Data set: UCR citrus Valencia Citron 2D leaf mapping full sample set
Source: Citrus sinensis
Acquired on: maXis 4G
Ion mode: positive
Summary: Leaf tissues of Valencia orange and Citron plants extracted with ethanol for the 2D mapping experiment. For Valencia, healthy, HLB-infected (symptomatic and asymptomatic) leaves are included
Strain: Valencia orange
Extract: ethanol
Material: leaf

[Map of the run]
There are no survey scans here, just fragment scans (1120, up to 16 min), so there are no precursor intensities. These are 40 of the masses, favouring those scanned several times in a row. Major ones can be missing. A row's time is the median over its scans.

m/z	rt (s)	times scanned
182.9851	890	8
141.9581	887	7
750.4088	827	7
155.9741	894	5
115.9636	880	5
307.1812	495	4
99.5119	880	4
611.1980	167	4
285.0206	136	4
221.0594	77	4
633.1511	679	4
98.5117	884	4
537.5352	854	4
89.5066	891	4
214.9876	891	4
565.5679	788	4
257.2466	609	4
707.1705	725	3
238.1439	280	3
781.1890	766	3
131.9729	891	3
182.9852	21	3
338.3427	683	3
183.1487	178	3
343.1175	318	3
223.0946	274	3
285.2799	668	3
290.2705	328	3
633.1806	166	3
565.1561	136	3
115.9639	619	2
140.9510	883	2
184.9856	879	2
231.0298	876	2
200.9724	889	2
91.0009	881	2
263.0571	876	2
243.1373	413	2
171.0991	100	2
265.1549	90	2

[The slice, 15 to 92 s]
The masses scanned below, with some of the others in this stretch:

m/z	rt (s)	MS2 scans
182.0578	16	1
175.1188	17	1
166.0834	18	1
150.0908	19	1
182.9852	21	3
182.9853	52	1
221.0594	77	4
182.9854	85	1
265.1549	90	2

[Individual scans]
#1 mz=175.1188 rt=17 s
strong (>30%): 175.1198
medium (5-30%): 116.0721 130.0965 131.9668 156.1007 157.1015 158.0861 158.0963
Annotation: Composition C6H15N4O2+; not identified further.

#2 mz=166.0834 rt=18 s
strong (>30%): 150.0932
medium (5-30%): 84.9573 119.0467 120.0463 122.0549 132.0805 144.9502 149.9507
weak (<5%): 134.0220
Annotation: Best ion formula, uncertain: C7H13NNaO2+. This ion alone may not settle the call. Some main peaks are unassigned, so the spectrum may be mixed.

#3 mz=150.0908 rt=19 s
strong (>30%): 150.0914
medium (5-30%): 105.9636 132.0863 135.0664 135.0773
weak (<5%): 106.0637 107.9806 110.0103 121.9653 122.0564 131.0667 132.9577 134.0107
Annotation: Composition C9H12NO+; not identified further. This scan alone may not settle the call.

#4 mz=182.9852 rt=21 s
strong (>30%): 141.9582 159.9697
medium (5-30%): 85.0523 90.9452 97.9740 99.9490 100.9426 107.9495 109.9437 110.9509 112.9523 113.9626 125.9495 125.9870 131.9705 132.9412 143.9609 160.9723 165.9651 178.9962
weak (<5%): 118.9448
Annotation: Reads as inorganic or metal-containing ion. Estimated probability 0.80.

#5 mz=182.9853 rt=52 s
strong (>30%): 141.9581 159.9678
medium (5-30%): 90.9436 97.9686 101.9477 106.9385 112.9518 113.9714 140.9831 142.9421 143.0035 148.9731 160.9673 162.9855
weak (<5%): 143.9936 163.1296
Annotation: Reads as inorganic or metal-containing ion. Estimated probability 0.80.

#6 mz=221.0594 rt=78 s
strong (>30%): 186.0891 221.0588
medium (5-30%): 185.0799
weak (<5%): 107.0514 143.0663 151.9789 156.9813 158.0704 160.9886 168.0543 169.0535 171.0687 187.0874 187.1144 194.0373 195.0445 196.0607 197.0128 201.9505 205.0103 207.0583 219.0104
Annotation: Best ion formula, uncertain: C10H10ClN4+. Estimated probability 0.56.
Annotated peaks:
  158.0704: C9H8N3+
  221.0588: precursor

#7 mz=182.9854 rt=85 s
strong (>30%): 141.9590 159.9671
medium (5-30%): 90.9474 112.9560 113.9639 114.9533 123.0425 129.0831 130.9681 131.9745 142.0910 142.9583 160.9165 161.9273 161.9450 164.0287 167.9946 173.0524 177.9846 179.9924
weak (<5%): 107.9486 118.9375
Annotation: Reads as inorganic or metal-containing ion. Estimated probability 0.80.

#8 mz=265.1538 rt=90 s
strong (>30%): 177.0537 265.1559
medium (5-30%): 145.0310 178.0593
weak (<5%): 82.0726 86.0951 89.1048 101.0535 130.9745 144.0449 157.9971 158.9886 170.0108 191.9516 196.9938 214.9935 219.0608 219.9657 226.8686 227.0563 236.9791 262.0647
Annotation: [M+H]+ of C14H20N2O3, probably Feruloylputrescine, COc1cc(C=CC(=O)NCCCCN)ccc1O. Estimated probability 0.74. Likely class: Cinnamic acids and derivatives. This scan alone may not settle the call.
Possible structures for C14H20N2O3 [M+H]+ (probability):
  Feruloylputrescine, COc1cc(C=CC(=O)NCCCCN)ccc1O (0.74)
  other (0.26)
Annotated peaks:
  177.0537: C10H9O3+ feruloyl acylium
  265.1559: precursor

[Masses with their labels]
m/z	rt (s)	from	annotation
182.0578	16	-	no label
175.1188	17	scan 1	probably C6H15N4O2+
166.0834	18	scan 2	tentatively C7H13NNaO2+ (the spectrum may be mixed)
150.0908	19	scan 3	probably C9H12NO+
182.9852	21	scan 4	probably an inorganic or metal-containing ion
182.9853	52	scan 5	probably an inorganic or metal-containing ion
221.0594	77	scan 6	tentatively C10H10ClN4+
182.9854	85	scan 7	probably an inorganic or metal-containing ion
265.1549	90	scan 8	likely Feruloylputrescine, C14H20N2O3 [M+H]+